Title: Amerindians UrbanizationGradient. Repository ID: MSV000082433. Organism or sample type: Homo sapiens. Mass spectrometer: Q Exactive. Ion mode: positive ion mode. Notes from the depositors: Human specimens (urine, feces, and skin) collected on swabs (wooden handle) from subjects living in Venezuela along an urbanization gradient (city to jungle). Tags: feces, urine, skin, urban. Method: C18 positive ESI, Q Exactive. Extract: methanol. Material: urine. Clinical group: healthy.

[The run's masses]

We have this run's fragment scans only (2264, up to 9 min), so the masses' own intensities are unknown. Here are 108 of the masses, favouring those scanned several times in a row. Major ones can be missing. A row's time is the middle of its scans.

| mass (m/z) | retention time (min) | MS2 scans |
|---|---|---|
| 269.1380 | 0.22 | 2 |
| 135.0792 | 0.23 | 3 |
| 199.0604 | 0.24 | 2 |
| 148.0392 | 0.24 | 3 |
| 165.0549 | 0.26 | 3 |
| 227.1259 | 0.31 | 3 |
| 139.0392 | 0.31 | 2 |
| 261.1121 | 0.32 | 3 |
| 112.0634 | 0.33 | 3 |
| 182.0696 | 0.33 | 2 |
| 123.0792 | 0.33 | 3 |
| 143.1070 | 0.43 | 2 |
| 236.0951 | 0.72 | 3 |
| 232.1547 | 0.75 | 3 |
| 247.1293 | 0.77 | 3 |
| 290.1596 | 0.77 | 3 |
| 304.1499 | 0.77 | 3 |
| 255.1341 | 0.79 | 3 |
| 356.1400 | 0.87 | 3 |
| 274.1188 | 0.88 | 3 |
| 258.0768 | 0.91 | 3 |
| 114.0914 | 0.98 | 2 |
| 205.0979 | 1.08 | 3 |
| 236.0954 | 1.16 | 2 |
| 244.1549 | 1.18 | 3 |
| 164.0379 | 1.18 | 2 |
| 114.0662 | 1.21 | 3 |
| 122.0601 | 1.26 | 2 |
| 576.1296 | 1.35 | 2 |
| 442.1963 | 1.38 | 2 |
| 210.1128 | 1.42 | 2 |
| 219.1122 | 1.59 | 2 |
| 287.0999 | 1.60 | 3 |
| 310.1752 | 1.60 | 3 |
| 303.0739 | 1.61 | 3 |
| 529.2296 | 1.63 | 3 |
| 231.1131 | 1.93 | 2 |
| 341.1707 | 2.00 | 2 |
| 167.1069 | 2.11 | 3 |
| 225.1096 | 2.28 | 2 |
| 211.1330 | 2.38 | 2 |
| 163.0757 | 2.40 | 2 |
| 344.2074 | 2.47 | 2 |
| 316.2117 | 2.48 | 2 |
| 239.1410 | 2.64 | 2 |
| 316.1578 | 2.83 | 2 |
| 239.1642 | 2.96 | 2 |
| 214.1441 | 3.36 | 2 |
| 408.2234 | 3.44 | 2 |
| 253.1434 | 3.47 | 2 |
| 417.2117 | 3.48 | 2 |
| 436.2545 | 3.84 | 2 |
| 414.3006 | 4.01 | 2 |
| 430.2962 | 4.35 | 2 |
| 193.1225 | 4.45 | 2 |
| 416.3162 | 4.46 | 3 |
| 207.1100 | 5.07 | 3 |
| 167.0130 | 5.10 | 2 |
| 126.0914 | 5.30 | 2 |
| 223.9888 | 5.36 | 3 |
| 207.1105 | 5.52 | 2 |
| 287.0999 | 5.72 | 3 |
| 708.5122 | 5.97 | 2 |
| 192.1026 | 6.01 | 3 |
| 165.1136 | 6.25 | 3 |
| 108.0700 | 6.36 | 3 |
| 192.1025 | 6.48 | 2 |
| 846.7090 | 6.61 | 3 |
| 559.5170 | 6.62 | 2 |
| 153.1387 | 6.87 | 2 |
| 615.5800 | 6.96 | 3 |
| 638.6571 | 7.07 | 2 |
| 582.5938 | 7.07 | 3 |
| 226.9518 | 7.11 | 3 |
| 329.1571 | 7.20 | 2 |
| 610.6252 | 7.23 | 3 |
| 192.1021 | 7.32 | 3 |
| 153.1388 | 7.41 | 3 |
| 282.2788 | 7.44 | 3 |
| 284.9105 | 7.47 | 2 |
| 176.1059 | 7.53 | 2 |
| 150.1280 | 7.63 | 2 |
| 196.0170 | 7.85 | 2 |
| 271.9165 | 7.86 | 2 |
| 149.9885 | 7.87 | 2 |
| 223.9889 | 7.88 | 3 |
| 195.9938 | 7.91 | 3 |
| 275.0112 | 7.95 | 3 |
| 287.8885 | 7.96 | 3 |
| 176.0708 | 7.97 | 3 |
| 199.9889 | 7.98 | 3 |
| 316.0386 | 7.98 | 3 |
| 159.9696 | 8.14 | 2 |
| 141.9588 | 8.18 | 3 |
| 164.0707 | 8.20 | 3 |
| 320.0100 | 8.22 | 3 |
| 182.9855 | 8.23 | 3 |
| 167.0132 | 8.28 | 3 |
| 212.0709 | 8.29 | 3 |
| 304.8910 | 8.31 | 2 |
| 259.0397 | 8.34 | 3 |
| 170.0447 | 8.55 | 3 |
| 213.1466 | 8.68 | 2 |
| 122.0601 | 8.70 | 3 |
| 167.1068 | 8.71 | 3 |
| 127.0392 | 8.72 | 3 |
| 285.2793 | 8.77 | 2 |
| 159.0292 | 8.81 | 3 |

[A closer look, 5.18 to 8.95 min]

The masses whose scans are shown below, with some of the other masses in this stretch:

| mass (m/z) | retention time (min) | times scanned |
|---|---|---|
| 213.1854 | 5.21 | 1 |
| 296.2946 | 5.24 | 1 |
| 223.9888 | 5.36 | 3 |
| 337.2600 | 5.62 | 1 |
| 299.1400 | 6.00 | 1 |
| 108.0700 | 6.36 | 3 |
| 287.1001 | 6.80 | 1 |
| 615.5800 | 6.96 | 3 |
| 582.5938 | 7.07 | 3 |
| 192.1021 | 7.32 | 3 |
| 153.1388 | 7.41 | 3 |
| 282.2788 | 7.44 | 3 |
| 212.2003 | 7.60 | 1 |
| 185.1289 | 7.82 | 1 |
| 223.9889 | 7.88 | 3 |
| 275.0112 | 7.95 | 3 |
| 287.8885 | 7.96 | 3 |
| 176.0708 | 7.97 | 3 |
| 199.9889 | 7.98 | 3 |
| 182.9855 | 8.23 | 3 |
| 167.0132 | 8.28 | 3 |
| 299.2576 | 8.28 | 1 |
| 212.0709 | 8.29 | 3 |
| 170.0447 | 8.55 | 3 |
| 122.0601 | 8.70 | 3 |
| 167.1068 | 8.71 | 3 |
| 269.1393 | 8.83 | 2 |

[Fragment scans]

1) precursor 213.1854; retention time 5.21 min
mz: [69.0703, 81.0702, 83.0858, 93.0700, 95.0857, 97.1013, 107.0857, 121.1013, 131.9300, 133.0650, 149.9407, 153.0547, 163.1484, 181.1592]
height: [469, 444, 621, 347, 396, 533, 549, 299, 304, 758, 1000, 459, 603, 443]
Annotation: Best ion formula, uncertain: C13H25O2+.
Assigned peaks: 181.1592: C12H21O+ loss of CH4O | 163.1484: C12H19+ | 107.0857: C8H11+ | 97.1013: C7H13+ | 95.0857: C7H11+ | 93.0700: C7H9+ | 83.0858: C6H11+ | 81.0702: C6H9+ | 69.0703: C5H9+

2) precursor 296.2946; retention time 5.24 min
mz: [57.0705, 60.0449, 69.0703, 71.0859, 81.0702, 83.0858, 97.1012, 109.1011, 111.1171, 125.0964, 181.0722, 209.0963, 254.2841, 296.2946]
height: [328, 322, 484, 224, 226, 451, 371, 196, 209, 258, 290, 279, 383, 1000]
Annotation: Ion formula C19H38NO+; adduct and structure open.
Assigned peaks: 296.2946: precursor | 254.2841: C17H36N+ loss of C2H2O | 125.0964: C8H13O+ | 111.1171: C8H15+ | 109.1011: C8H13+ | 97.1012: C7H13+ | 83.0858: C6H11+ | 81.0702: C6H9+ | 71.0859: C5H11+ | 69.0703: C5H9+ | 60.0449: C2H6NO+ | 57.0705: C4H9+

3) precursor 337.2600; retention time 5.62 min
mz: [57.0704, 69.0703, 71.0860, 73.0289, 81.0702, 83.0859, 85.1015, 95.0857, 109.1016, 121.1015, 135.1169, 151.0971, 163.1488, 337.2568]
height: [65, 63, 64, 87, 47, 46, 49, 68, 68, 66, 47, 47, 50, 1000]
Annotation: Fragments with one fitting formula: 163.1488 C12H19+, 135.1169 C10H15+, 121.1015 C9H13+, 109.1016 C8H13+, 95.0857 C7H11+, 85.1015 C6H13+, 83.0859 C6H11+, 81.0702 C6H9+, 73.0289 C3H5O2+, 71.0860 C5H11+, 69.0703 C5H9+, 57.0704 C4H9+. Ranked ion formulas (unconfirmed): C18H33N4O2+, score 0.13. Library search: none.

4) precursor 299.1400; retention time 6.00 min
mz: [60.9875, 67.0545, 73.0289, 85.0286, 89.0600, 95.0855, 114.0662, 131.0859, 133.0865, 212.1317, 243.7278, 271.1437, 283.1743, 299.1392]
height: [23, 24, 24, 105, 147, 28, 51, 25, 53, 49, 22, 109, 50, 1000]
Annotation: Ion C17H19N2O3+, likely [M+H]+ of C17H18N2O3; structure open. This scan alone may not settle the call.
Assigned peaks: 299.1392: precursor | 271.1437: C16H19N2O2+ loss of CO | 212.1317: C14H16N2+• | 131.0859: C10H11+ | 95.0855: C7H11+ | 85.0286: C4H5O2+ | 73.0289: C3H5O2+ | 67.0545: C5H7+

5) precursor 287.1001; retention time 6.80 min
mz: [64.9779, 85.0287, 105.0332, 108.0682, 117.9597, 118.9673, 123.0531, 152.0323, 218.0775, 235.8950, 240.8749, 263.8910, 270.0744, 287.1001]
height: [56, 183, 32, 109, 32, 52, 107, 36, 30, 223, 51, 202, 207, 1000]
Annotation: Ion formula C13H16N2NaO4+; adduct and structure open. This scan alone may not settle the call.

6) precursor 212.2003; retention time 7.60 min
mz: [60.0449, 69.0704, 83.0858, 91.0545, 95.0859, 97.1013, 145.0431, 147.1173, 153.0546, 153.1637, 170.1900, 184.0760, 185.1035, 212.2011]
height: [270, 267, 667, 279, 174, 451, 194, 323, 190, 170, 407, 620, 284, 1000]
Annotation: Mass differences fit C2H2O to 170.1900. Fragments with one fitting formula: 170.1900 C11H24N+, 153.1637 C11H21+, 97.1013 C7H13+, 95.0859 C7H11+, 83.0858 C6H11+, 69.0704 C5H9+, 60.0449 C2H6NO+. No formula scored well. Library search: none.

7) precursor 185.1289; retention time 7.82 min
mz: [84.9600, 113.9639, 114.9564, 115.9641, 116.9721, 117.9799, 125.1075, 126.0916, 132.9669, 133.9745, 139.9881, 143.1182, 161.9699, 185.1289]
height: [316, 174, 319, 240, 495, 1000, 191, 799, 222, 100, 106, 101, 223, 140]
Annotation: Ion formula C9H17N2O2+; adduct and structure open. Some main peaks are unassigned, so the spectrum may be mixed.

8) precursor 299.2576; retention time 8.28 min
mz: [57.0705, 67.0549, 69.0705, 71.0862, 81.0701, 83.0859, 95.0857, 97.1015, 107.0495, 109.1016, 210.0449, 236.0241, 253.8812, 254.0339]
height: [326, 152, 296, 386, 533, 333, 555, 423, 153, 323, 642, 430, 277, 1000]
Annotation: Ion C18H35O3+, likely [M+H]+ of C18H34O3; structure open.
Candidates for C18H34O3 [M+H]+, with the chance of each: FA 18:1+1O, CCCCCCCCC1OC1CCCCCCCC(=O)O 0.10 | 10-Oxooctadecanoic acid, CCCCCCCCC(=O)CCCCCCCCC(=O)O 0.04 | not listed 0.86
Assigned peaks: 109.1016: C8H13+ | 107.0495: C7H7O+ | 97.1015: C7H13+ | 95.0857: C7H11+ | 83.0859: C6H11+ | 81.0701: C6H9+ | 71.0862: C5H11+ | 69.0705: C5H9+ | 67.0549: C5H7+ | 57.0705: C4H9+

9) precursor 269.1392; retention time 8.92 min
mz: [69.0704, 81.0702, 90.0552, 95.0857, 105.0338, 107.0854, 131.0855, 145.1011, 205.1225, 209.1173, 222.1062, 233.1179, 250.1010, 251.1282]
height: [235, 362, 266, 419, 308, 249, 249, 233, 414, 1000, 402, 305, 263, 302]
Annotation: Ion C14H21O5+, likely [M+H]+ of C14H20O5; structure open.
Candidates for C14H20O5 [M+H]+, with the chance of each: 3,4-dimethyl-5-carboxyethyl-2-furanpentanoic acid, Cc1c(CCCCC(=O)O)oc(CCC(=O)O)c1C 0.09 | CC1CCC2CC(=O)OC3OC4(C)CCC1C23OO4 0.05 | not listed 0.86
Assigned peaks: 251.1282: C14H19O4+ loss of H2O | 233.1179: C14H17O3+ loss of 2 H2O | 209.1173: C12H17O3+ loss of C2H4O2 | 205.1225: C13H17O2+ loss of CH2O2 + H2O | 145.1011: C11H13+ | 131.0855: C10H11+ | 107.0854: C8H11+ | 105.0338: C7H5O+ | 95.0857: C7H11+ | 81.0702: C6H9+ | 69.0704: C5H9+

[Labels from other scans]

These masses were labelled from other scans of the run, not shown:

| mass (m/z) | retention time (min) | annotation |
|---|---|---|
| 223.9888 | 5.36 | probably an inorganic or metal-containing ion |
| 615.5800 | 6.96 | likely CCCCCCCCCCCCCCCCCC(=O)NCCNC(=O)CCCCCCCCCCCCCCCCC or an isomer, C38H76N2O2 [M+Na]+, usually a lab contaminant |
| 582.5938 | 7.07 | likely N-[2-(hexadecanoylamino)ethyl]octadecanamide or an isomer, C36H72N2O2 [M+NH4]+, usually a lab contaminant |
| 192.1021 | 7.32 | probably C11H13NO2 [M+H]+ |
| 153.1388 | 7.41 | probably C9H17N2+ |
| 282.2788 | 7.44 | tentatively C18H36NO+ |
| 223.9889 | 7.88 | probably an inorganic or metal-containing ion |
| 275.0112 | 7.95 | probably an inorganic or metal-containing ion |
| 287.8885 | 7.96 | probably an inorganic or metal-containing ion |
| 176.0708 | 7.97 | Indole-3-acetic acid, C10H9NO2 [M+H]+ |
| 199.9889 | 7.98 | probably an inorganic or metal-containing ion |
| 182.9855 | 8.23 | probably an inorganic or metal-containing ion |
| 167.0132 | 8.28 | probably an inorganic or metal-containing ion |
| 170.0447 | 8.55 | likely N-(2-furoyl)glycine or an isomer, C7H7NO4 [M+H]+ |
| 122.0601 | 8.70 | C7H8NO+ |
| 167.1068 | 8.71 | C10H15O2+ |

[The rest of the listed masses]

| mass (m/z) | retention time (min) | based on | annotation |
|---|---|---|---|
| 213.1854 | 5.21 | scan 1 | tentatively C13H25O2+ |
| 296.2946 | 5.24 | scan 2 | C19H38NO+ |
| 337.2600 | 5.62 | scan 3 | unassigned |
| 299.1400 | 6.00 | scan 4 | probably C17H18N2O3 [M+H]+ |
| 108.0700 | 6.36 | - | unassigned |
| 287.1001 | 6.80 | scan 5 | probably C13H16N2NaO4+ |
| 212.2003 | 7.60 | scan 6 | unassigned |
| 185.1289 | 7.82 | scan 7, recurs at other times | probably C9H17N2O2+ (the spectrum may be mixed) (perhaps background, or a peak's tail) |
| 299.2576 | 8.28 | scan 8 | probably C18H34O3 [M+H]+ |
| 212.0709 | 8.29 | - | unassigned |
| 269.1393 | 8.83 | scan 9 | probably C14H20O5 [M+H]+ |